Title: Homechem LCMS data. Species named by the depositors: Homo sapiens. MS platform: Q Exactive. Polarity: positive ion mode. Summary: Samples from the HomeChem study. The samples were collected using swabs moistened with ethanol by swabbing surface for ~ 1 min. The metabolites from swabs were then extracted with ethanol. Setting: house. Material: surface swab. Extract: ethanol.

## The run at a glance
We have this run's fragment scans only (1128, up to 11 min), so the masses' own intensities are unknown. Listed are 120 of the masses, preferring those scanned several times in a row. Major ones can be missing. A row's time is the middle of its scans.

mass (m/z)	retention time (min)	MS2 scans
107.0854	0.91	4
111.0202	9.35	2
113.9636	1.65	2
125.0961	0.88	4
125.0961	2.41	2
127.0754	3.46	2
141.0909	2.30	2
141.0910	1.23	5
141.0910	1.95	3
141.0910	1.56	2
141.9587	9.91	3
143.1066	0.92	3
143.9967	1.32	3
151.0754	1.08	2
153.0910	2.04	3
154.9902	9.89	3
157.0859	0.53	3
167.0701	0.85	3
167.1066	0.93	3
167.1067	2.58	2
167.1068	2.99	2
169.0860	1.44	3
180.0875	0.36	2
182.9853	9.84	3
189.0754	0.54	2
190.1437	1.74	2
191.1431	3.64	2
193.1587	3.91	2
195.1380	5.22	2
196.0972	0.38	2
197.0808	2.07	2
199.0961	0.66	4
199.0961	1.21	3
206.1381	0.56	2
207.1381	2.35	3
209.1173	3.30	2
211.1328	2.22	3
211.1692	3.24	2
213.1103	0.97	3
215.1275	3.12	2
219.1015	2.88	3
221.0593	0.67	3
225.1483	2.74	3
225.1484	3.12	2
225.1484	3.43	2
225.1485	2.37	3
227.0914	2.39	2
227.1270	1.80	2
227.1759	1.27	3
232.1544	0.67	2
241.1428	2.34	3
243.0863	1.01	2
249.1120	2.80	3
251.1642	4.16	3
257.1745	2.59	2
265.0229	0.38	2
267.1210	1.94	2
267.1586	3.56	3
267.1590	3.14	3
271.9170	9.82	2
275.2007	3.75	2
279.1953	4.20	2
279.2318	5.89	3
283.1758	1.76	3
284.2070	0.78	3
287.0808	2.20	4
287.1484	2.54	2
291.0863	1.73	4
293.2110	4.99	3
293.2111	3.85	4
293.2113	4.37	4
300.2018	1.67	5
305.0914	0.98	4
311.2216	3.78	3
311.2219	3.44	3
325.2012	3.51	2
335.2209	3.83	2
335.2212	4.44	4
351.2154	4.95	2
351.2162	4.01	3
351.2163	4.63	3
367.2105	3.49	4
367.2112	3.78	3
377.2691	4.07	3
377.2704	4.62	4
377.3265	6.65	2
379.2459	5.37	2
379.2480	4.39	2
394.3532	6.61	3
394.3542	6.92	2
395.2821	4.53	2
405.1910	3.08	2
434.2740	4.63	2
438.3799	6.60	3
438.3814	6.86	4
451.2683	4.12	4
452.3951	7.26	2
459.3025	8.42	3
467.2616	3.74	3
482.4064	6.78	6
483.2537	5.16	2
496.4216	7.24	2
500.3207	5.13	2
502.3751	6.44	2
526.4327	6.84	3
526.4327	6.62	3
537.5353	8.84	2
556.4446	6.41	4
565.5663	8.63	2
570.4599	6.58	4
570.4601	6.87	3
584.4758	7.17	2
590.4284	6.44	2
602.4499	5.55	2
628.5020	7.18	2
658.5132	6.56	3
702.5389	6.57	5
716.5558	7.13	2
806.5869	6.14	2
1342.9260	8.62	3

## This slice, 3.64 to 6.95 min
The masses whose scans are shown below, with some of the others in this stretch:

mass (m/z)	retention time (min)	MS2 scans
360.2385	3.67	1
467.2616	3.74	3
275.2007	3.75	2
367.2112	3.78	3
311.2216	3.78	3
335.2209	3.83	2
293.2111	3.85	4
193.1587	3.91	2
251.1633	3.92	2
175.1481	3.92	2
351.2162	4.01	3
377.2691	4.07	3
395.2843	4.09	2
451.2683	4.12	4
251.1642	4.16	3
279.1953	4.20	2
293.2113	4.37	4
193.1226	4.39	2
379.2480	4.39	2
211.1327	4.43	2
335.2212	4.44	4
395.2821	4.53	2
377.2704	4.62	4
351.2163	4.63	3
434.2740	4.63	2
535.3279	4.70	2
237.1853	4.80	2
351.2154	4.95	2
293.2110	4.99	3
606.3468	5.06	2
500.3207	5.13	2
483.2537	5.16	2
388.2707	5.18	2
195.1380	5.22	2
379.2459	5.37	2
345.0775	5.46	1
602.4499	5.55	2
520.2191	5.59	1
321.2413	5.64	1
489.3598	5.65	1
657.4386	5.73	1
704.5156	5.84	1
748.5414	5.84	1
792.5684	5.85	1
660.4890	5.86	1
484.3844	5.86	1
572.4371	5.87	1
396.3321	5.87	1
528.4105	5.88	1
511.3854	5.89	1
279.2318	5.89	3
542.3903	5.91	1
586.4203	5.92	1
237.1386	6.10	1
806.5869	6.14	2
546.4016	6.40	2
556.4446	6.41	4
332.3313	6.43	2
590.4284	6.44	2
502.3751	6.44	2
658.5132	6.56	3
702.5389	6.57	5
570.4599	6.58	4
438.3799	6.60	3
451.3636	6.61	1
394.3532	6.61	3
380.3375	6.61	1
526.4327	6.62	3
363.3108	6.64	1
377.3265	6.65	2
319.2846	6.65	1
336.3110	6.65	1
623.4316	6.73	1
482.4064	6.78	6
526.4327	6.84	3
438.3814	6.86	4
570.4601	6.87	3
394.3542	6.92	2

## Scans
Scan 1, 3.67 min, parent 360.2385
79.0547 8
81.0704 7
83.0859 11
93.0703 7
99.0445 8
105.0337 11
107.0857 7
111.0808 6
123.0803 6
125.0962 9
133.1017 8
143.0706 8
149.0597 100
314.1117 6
Ion C18H34NO6+, likely [M+NH4]+ of C18H30O6; structure open. This scan alone may not settle the call.
Fragment ions:
79.0547 C6H7+
81.0704 C6H9+
83.0859 C6H11+
93.0703 C7H9+
99.0445 C5H7O2+
105.0337 C7H5O+
107.0857 C8H11+
111.0808 C7H11O+
123.0803 C8H11O+
125.0962 C8H13O+
133.1017 C10H13+
143.0706 C7H11O3+
149.0597 C9H9O2+

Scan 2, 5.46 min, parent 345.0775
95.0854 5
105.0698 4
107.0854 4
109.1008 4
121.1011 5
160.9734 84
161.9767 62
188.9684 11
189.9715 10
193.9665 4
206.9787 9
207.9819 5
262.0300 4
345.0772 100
Fragments with one fitting formula: 121.1011 C9H13+, 95.0854 C7H11+.

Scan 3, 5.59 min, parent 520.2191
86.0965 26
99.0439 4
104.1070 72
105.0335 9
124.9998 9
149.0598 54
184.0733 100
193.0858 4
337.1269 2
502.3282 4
Candidate ion formulas, none certain: C26H34NO10+ 0.38. Fragments with one fitting formula: 104.1070 C5H14NO+, 86.0965 C5H12N+. Often a marker: 104.1070 (choline); isomers are possible.

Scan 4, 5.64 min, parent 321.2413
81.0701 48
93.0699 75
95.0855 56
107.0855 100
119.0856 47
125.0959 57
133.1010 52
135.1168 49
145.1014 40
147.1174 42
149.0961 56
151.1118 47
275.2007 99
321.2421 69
Tentatively the lipid FA 18:4;O ethyl ester (C20H32O3, [M+H]+).
Fragment ions:
81.0701 C6H9+
93.0699 C7H9+
95.0855 C7H11+
107.0855 C8H11+
119.0856 C9H11+
125.0959 C8H13O+
133.1010 C10H13+
135.1168 C10H15+
145.1014 C11H13+
147.1174 C11H15+
149.0961 C10H13O+
151.1118 C10H15O+
275.2007 C18H27O2+ (loss of C2H6O)
321.2421 C20H33O3+ (precursor)

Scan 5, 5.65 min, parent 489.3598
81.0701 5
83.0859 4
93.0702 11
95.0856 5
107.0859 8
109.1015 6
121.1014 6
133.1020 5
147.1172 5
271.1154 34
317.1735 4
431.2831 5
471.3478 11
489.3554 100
Tentative composition C30H49O5+. This scan alone may not settle the call.
Possible structures for C30H48O5 [M+H]+ (probability):
0.09 Asiatic Acid, CC1CCC2(C(=O)O)CCC3(C)C(=CCC4C5(C)CC(O)C(O)C(C)(CO)C5CCC43C)C2C1C
0.04 bayogenin, CC1(C)CCC2(C(=O)O)CCC3(C)C(=CCC4C5(C)CC(O)C(O)C(C)(CO)C5CCC43C)C2C1
0.87 none of these
Fragment ions:
81.0701 C6H9+
83.0859 C6H11+
93.0702 C7H9+
95.0856 C7H11+
107.0859 C8H11+
109.1015 C8H13+
121.1014 C9H13+
133.1020 C10H13+
147.1172 C11H15+
317.1735 C19H25O4+
471.3478 C30H47O4+ (loss of H2O)
489.3554 C30H49O5+ (precursor)

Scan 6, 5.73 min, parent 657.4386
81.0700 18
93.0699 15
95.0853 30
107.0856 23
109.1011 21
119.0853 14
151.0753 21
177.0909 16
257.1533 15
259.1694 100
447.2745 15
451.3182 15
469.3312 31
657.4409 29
Candidate ion formulas, none certain: C39H61O8+ 0.13. Fragments with one fitting formula: 119.0853 C9H11+, 109.1011 C8H13+, 107.0856 C8H11+, 95.0853 C7H11+, 93.0699 C7H9+, 81.0700 C6H9+.

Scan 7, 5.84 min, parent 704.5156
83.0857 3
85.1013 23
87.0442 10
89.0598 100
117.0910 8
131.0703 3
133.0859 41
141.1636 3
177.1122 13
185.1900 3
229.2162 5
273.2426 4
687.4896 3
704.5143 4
Tentatively CCCCCCCCCCOCCOCCOCCOCCOCCOCCOCCOCCOCCOCCOCCOCCO or a related isomer (C34H70O13, [M+NH4]+).
Fragment ions:
85.1013 C6H13+
87.0442 C4H7O2+
89.0598 C4H9O2+
117.0910 C6H13O2+
133.0859 C6H13O3+
177.1122 C8H17O4+
229.2162 C14H29O2+
273.2426 C16H33O3+
704.5143 C34H74NO13+ (precursor)

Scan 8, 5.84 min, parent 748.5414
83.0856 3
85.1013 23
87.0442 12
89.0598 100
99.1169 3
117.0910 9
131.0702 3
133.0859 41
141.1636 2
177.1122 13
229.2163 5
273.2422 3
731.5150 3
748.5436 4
Tentatively CCCCCCCCCCOCCOCCOCCOCCOCCOCCOCCOCCOCCOCCOCCOCCOCCO or a related isomer (C36H74O14, [M+NH4]+).
Fragment ions:
85.1013 C6H13+
87.0442 C4H7O2+
89.0598 C4H9O2+
117.0910 C6H13O2+
133.0859 C6H13O3+
177.1122 C8H17O4+
229.2163 C14H29O2+
748.5436 C36H78NO14+ (precursor)

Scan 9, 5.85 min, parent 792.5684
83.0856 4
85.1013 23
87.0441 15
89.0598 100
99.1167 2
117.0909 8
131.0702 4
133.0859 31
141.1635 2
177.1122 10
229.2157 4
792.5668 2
Tentatively CCCCCCCCCCOCCOCCOCCOCCOCCOCCOCCOCCOCCOCCOCCOCCOCCOCCO or a related isomer (C38H78O15, [M+NH4]+). Likely class: Organooxygen compounds.
Fragment ions:
83.0856 C6H11+
85.1013 C6H13+
87.0441 C4H7O2+
89.0598 C4H9O2+
117.0909 C6H13O2+
133.0859 C6H13O3+
177.1122 C8H17O4+
229.2157 C14H29O2+
792.5668 C38H82NO15+ (precursor)

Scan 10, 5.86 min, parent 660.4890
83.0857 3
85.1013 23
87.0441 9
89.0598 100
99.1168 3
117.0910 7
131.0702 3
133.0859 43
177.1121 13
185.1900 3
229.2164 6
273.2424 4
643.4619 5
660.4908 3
Tentatively CCCCCCCCCCOCCOCCOCCOCCOCCOCCOCCOCCOCCOCCOCCO or a related isomer (C32H66O12, [M+NH4]+).
Fragment ions:
85.1013 C6H13+
87.0441 C4H7O2+
89.0598 C4H9O2+
117.0910 C6H13O2+
133.0859 C6H13O3+
177.1121 C8H17O4+
229.2164 C14H29O2+
643.4619 C32H67O12+ (loss of NH3)
660.4908 C32H70NO12+ (precursor)

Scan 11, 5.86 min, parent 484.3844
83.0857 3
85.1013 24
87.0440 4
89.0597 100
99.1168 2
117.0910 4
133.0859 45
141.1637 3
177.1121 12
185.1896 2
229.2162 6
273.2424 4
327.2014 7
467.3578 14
Tentatively CCCCCCCCCCOCCOCCOCCOCCOCCOCCOCCO or a related isomer (C24H50O8, [M+NH4]+).
Fragment ions:
85.1013 C6H13+
89.0597 C4H9O2+
117.0910 C6H13O2+
133.0859 C6H13O3+
177.1121 C8H17O4+
229.2162 C14H29O2+
327.2014 C14H31O8+
467.3578 C24H51O8+ (loss of NH3)

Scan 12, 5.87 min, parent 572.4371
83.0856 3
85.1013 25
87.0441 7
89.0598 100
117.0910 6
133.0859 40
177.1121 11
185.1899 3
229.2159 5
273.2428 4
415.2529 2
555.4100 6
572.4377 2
Tentatively CCCCCCCCCCOCCOCCOCCOCCOCCOCCOCCOCCOCCO or a related isomer (C28H58O10, [M+NH4]+).
Fragment ions:
85.1013 C6H13+
87.0441 C4H7O2+
89.0598 C4H9O2+
117.0910 C6H13O2+
133.0859 C6H13O3+
177.1121 C8H17O4+
229.2159 C14H29O2+
555.4100 C28H59O10+ (loss of NH3)
572.4377 C28H62NO10+ (precursor)

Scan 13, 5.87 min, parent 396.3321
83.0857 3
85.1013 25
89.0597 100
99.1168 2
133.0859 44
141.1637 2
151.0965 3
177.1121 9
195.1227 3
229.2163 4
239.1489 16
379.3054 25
Tentatively 2-[2-[2-[2-(2-decoxyethoxy)ethoxy]ethoxy]ethoxy]ethanol, CCCCCCCCCCOCCOCCOCCOCCOCCO or a related isomer (C20H42O6, [M+NH4]+).
Fragment ions:
85.1013 C6H13+
89.0597 C4H9O2+
133.0859 C6H13O3+
177.1121 C8H17O4+
239.1489 C10H23O6+
379.3054 C20H43O6+ (loss of NH3)

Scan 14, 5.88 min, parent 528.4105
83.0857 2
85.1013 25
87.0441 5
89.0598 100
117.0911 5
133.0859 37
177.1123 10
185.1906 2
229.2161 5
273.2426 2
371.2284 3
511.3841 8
Likely CCCCCCCCCCOCCOCCOCCOCCOCCOCCOCCOCCO or a close isomer (C26H54O9, [M+NH4]+).
Fragment ions:
85.1013 C6H13+
87.0441 C4H7O2+
89.0598 C4H9O2+
117.0911 C6H13O2+
133.0859 C6H13O3+
177.1123 C8H17O4+
229.2161 C14H29O2+
511.3841 C26H55O9+ (loss of NH3)

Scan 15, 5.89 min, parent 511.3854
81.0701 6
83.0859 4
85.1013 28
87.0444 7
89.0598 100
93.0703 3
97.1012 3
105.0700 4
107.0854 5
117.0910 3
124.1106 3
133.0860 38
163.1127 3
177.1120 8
Elutes with scan 14, and the two masses fit one molecule, C26H54O9, as [M+NH4]+ there and [M+H]+ here. So this ion is probably C26H55O9+.
Possible structures for C26H54O9 [M+H]+ (probability):
0.32 CCCCCCCCCCOCCOCCOCCOCCOCCOCCOCCOCCO
0.03 CC(C)CCCCCCCOCCOCCOCCOCCOCCOCCOCCOCCO
0.65 none of these
Fragment ions:
81.0701 C6H9+
83.0859 C6H11+
85.1013 C6H13+
87.0444 C4H7O2+
89.0598 C4H9O2+
107.0854 C8H11+
133.0860 C6H13O3+
177.1120 C8H17O4+

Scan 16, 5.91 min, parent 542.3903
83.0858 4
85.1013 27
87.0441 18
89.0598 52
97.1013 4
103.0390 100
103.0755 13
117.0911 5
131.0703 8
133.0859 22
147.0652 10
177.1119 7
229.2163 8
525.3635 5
Tentatively CCCCCCCCCCOCCOCCOCCOCCOCCOCCOCCOCC(=O)O or a related isomer (C26H52O10, [M+NH4]+).
Fragment ions:
83.0858 C6H11+
85.1013 C6H13+
87.0441 C4H7O2+
89.0598 C4H9O2+
97.1013 C7H13+
103.0390 C4H7O3+
103.0755 C5H11O2+
117.0911 C6H13O2+
131.0703 C6H11O3+
133.0859 C6H13O3+
147.0652 C6H11O4+
177.1119 C8H17O4+
229.2163 C14H29O2+
525.3635 C26H53O10+ (loss of NH3)

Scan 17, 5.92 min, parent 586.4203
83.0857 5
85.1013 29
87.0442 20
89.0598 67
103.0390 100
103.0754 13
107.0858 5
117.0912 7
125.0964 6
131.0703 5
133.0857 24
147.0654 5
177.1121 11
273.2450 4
Fragments with one fitting formula: 125.0964 C8H13O+, 117.0912 C6H13O2+, 103.0754 C5H11O2+, 103.0390 C4H7O3+, 89.0598 C4H9O2+, 87.0442 C4H7O2+, 85.1013 C6H13+. Often a marker: 89.0598 (polyethylene glycol unit); isomers are possible.

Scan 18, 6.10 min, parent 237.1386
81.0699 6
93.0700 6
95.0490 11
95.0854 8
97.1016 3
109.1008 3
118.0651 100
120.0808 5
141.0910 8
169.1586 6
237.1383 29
Likely 1,2-di(1-phenylethylidene)hydrazine, CC(=NN=C(C)c1ccccc1)c1ccccc1 (C16H16N2, [M+H]+).
Possible structures for C16H16N2 [M+H]+ (probability):
0.72 1,2-di(1-phenylethylidene)hydrazine, CC(=NN=C(C)c1ccccc1)c1ccccc1
0.28 none of these
Fragment ions:
81.0699 C6H9+
93.0700 C7H9+
95.0854 C7H11+
118.0651 C8H8N+ (piece *N=C(C)c1ccccc1)
120.0808 C8H10N+ (piece *N=C(C)c1ccccc1)
237.1383 C16H17N2+ (precursor)

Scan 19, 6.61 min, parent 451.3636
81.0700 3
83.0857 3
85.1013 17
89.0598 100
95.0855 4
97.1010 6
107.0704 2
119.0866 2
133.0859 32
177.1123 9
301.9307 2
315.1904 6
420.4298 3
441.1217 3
Ion C24H51O7+, likely [M+H]+ of C24H50O7; structure open.
Fragment ions:
85.1013 C6H13+
97.1010 C7H13+

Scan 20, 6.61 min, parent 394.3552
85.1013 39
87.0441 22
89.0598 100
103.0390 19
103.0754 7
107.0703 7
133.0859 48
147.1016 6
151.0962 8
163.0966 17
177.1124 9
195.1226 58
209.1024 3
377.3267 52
Ion C21H48NO5+, likely [M+NH4]+ of C21H44O5; structure open.
Possible structures for C21H44O5 [M+NH4]+ (probability):
0.39 2-[2-[2-(2-tridecoxyethoxy)ethoxy]ethoxy]ethanol, CCCCCCCCCCCCCOCCOCCOCCOCCO
0.11 2-[2-[2-[2-(11-methyldodecoxy)ethoxy]ethoxy]ethoxy]ethanol, CC(C)CCCCCCCCCCOCCOCCOCCOCCO
0.03 CCCCCCCCCC(C)CCOCCOCCOCCOCCO (in silico)
0.47 none of these
Fragment ions:
85.1013 C6H13+
87.0441 C4H7O2+
103.0390 C4H7O3+
103.0754 C5H11O2+
107.0703 C4H11O3+
147.1016 C7H15O3+
151.0962 C6H15O4+
163.0966 C7H15O4+
195.1226 C8H19O5+
377.3267 C21H45O5+ (loss of NH3)

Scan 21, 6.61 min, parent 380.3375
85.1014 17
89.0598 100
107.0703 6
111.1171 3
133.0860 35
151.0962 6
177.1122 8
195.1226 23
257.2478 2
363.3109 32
Likely 3,6,9,12-Tetraoxatetracosan-1-ol, CCCCCCCCCCCCOCCOCCOCCOCCO or a close isomer (C20H42O5, [M+NH4]+). Likely class: Organooxygen compounds.
Fragment ions:
85.1014 C6H13+
107.0703 C4H11O3+
151.0962 C6H15O4+
195.1226 C8H19O5+
363.3109 C20H43O5+ (loss of NH3)

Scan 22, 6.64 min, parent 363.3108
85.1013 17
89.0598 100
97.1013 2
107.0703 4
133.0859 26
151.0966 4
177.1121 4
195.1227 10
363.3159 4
Comes out with scan 21, and together they fit one molecule, C20H42O5, as [M+NH4]+ there and [M+H]+ here. The ion is then C20H43O5+.
Fragment ions:
85.1013 C6H13+
107.0703 C4H11O3+
195.1227 C8H19O5+

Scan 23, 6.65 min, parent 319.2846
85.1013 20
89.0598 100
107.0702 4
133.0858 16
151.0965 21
Level 3: C18H38O4 | [M+H]+ | Triethylene Glycol Monododecyl Ether or isomer | CCCCCCCCCCCCOCCOCCOCCO Chain isomers are possible.
Fragment ions:
85.1013 C6H13+
107.0702 C4H11O3+
151.0965 C6H15O4+

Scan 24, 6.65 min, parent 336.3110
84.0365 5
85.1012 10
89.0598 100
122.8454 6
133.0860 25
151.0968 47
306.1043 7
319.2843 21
Elutes with scan 23, and the two masses fit one molecule, C18H38O4, as [M+H]+ there and [M+NH4]+ here. Likely Triethylene Glycol Monododecyl Ether, CCCCCCCCCCCCOCCOCCOCCO or a close isomer (C18H38O4, [M+NH4]+).
Fragment ions:
85.1012 C6H13+
151.0968 C6H15O4+
319.2843 C18H39O4+ (loss of NH3)

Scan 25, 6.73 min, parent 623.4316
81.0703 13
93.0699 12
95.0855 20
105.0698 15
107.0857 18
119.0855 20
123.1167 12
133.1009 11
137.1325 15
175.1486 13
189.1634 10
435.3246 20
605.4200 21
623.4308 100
Composition C39H59O6+; not identified further.
Fragment ions:
81.0703 C6H9+
93.0699 C7H9+
95.0855 C7H11+
105.0698 C8H9+
107.0857 C8H11+
119.0855 C9H11+
123.1167 C9H15+
133.1009 C10H13+
137.1325 C10H17+
175.1486 C13H19+
189.1634 C14H21+
435.3246 C30H43O2+
605.4200 C39H57O5+ (loss of H2O)
623.4308 C39H59O6+ (precursor)

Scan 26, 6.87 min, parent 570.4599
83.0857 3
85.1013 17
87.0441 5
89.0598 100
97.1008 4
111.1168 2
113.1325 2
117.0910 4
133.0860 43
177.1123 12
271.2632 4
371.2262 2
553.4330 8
Level 3: related to the [M+NH4]+ ion of Polidocanol, CCCCCCCCCCCCOCCOCCOCCOCCOCCOCCOCCOCCOCCO, with -CH2O (-30.0106 Da). Formula C29H60O9, [M+NH4]+. Treat the relationship as a lead only.
Fragment ions:
83.0857 C6H11+
85.1013 C6H13+
87.0441 C4H7O2+
89.0598 C4H9O2+
97.1008 C7H13+
111.1168 C8H15+
113.1325 C8H17+
117.0910 C6H13O2+
133.0860 C6H13O3+
177.1123 C8H17O4+
271.2632 C17H35O2+
553.4330 C29H61O9+ (loss of NH3)

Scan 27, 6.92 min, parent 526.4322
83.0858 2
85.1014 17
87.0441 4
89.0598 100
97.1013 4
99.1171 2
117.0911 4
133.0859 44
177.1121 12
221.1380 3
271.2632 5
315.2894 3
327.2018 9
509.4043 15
Ion C27H60NO8+, likely [M+NH4]+ of C27H56O8; structure open. Likely class: Organooxygen compounds.
Possible structures for C27H56O8 [M+NH4]+ (probability):
0.19 CCCCCCCCCCCCCOCCOCCOCCOCCOCCOCCOCCO
0.10 CCCCCCCCCCCC(C)OCCOCCOCCOCCOCCOCCOCCO (in silico)
0.71 none of these
Fragment ions:
85.1014 C6H13+
87.0441 C4H7O2+
271.2632 C17H35O2+
327.2018 C14H31O8+
509.4043 C27H57O8+ (loss of NH3)

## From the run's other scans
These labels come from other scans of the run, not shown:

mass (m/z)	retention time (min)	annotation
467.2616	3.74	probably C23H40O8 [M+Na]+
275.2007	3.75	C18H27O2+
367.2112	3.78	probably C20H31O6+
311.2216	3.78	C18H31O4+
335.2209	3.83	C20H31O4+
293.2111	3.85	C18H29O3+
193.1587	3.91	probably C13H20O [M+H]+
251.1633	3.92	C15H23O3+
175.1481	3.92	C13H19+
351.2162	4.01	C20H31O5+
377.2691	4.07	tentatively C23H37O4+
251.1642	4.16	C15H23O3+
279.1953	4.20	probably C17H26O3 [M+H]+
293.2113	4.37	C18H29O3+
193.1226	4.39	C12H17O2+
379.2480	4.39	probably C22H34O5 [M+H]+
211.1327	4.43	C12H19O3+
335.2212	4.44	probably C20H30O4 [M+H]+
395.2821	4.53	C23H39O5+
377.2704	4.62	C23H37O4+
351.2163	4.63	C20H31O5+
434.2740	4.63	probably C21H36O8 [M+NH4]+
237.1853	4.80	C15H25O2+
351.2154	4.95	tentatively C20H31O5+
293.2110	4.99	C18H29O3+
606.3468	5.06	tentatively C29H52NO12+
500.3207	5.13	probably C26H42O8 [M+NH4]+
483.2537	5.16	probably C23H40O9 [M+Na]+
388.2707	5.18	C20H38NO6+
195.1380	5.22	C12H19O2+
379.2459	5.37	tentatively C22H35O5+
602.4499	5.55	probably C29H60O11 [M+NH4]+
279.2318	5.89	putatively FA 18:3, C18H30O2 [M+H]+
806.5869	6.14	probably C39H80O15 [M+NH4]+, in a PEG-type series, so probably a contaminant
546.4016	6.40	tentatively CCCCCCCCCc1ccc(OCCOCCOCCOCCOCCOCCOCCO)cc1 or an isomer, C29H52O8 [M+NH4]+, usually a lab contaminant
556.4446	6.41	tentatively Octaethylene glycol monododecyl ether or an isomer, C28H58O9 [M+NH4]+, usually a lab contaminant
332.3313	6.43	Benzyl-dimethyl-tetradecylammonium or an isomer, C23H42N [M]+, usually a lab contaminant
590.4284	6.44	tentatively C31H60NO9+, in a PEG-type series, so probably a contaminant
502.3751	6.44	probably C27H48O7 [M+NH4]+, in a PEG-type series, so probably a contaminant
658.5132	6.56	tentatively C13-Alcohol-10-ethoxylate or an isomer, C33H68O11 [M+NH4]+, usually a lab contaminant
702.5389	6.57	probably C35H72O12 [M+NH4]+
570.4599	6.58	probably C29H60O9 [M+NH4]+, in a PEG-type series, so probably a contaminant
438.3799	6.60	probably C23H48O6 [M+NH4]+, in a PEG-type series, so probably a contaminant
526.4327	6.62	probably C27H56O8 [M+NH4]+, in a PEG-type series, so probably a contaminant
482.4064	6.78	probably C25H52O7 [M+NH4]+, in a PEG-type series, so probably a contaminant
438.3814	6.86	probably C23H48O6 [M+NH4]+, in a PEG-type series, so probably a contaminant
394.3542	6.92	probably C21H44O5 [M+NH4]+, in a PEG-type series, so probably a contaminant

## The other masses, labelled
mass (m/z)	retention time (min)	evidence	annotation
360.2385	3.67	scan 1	probably C18H30O6 [M+NH4]+
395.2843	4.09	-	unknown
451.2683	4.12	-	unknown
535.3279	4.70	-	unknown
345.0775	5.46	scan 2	unknown
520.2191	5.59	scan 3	unknown
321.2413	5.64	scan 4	tentatively FA 18:4;O ethyl ester, C20H32O3 [M+H]+
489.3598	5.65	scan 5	tentatively C30H49O5+
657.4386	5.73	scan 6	unknown
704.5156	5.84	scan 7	tentatively CCCCCCCCCCOCCOCCOCCOCCOCCOCCOCCOCCOCCOCCOCCOCCO or an isomer, C34H70O13 [M+NH4]+, usually a lab contaminant
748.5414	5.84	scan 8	tentatively CCCCCCCCCCOCCOCCOCCOCCOCCOCCOCCOCCOCCOCCOCCOCCOCCO or an isomer, C36H74O14 [M+NH4]+, usually a lab contaminant
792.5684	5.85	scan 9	tentatively CCCCCCCCCCOCCOCCOCCOCCOCCOCCOCCOCCOCCOCCOCCOCCOCCOCCO or an isomer, C38H78O15 [M+NH4]+, usually a lab contaminant
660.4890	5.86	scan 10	tentatively CCCCCCCCCCOCCOCCOCCOCCOCCOCCOCCOCCOCCOCCOCCO or an isomer, C32H66O12 [M+NH4]+, usually a lab contaminant
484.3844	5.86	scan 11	tentatively CCCCCCCCCCOCCOCCOCCOCCOCCOCCOCCO or an isomer, C24H50O8 [M+NH4]+, usually a lab contaminant
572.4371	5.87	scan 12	tentatively CCCCCCCCCCOCCOCCOCCOCCOCCOCCOCCOCCOCCO or an isomer, C28H58O10 [M+NH4]+, usually a lab contaminant
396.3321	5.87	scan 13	tentatively 2-[2-[2-[2-(2-decoxyethoxy)ethoxy]ethoxy]ethoxy]ethanol or an isomer, C20H42O6 [M+NH4]+, usually a lab contaminant
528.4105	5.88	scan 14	likely CCCCCCCCCCOCCOCCOCCOCCOCCOCCOCCOCCO or an isomer, C26H54O9 [M+NH4]+, usually a lab contaminant
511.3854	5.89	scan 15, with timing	probably [M+H]+ of the molecule that gives 528.4105 (likely CCCCCCCCCCOCCOCCOCCOCCOCCOCCOCCOCCO or an isomer), usually a lab contaminant
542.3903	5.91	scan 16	tentatively CCCCCCCCCCOCCOCCOCCOCCOCCOCCOCCOCC(=O)O or an isomer, C26H52O10 [M+NH4]+, usually a lab contaminant
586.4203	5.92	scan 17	unknown
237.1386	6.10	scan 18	likely 1,2-di(1-phenylethylidene)hydrazine, C16H16N2 [M+H]+
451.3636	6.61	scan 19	probably C24H50O7 [M+H]+
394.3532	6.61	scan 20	probably C21H44O5 [M+NH4]+, in a PEG-type series, so probably a contaminant
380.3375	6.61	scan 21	likely 3,6,9,12-Tetraoxatetracosan-1-ol or an isomer, C20H42O5 [M+NH4]+, usually a lab contaminant
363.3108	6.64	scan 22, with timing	probably [M+H]+ of the molecule that gives 380.3375 (likely 3,6,9,12-Tetraoxatetracosan-1-ol or an isomer), usually a lab contaminant
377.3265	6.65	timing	probably [M+H]+ of the molecule that gives 394.3532 (C21H44O5), in a PEG-type series, so probably a contaminant
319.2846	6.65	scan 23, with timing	probably [M+H]+ of the molecule that gives 336.3110 (likely Triethylene Glycol Monododecyl Ether or an isomer), usually a lab contaminant
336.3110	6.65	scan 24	likely Triethylene Glycol Monododecyl Ether or an isomer, C18H38O4 [M+NH4]+, usually a lab contaminant
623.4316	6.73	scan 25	C39H59O6+
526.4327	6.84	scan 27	probably C27H56O8 [M+NH4]+, in a PEG-type series, so probably a contaminant
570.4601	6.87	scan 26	probably C29H60O9 [M+NH4]+, in a PEG-type series, so probably a contaminant

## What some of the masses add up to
- At 5.88 min, 2 masses probably come from one molecule, likely CCCCCCCCCCOCCOCCOCCOCCOCCOCCOCCOCCO or an isomer (C26H54O9), usually a lab contaminant: 528.4105 [M+NH4]+ and 511.3854 [M+H]+.
- At 6.61 min, 2 masses probably come from one molecule, C21H44O5, in a PEG-type series, so probably a contaminant: 394.3532 [M+NH4]+ and 377.3265 [M+H]+.
- At 6.61 min, 2 masses probably come from one molecule, likely 3,6,9,12-Tetraoxatetracosan-1-ol or an isomer (C20H42O5), usually a lab contaminant: 380.3375 [M+NH4]+ and 363.3108 [M+H]+.
- At 6.65 min, 2 masses probably come from one molecule, likely Triethylene Glycol Monododecyl Ether or an isomer (C18H38O4), usually a lab contaminant: 336.3110 [M+NH4]+ and 319.2846 [M+H]+.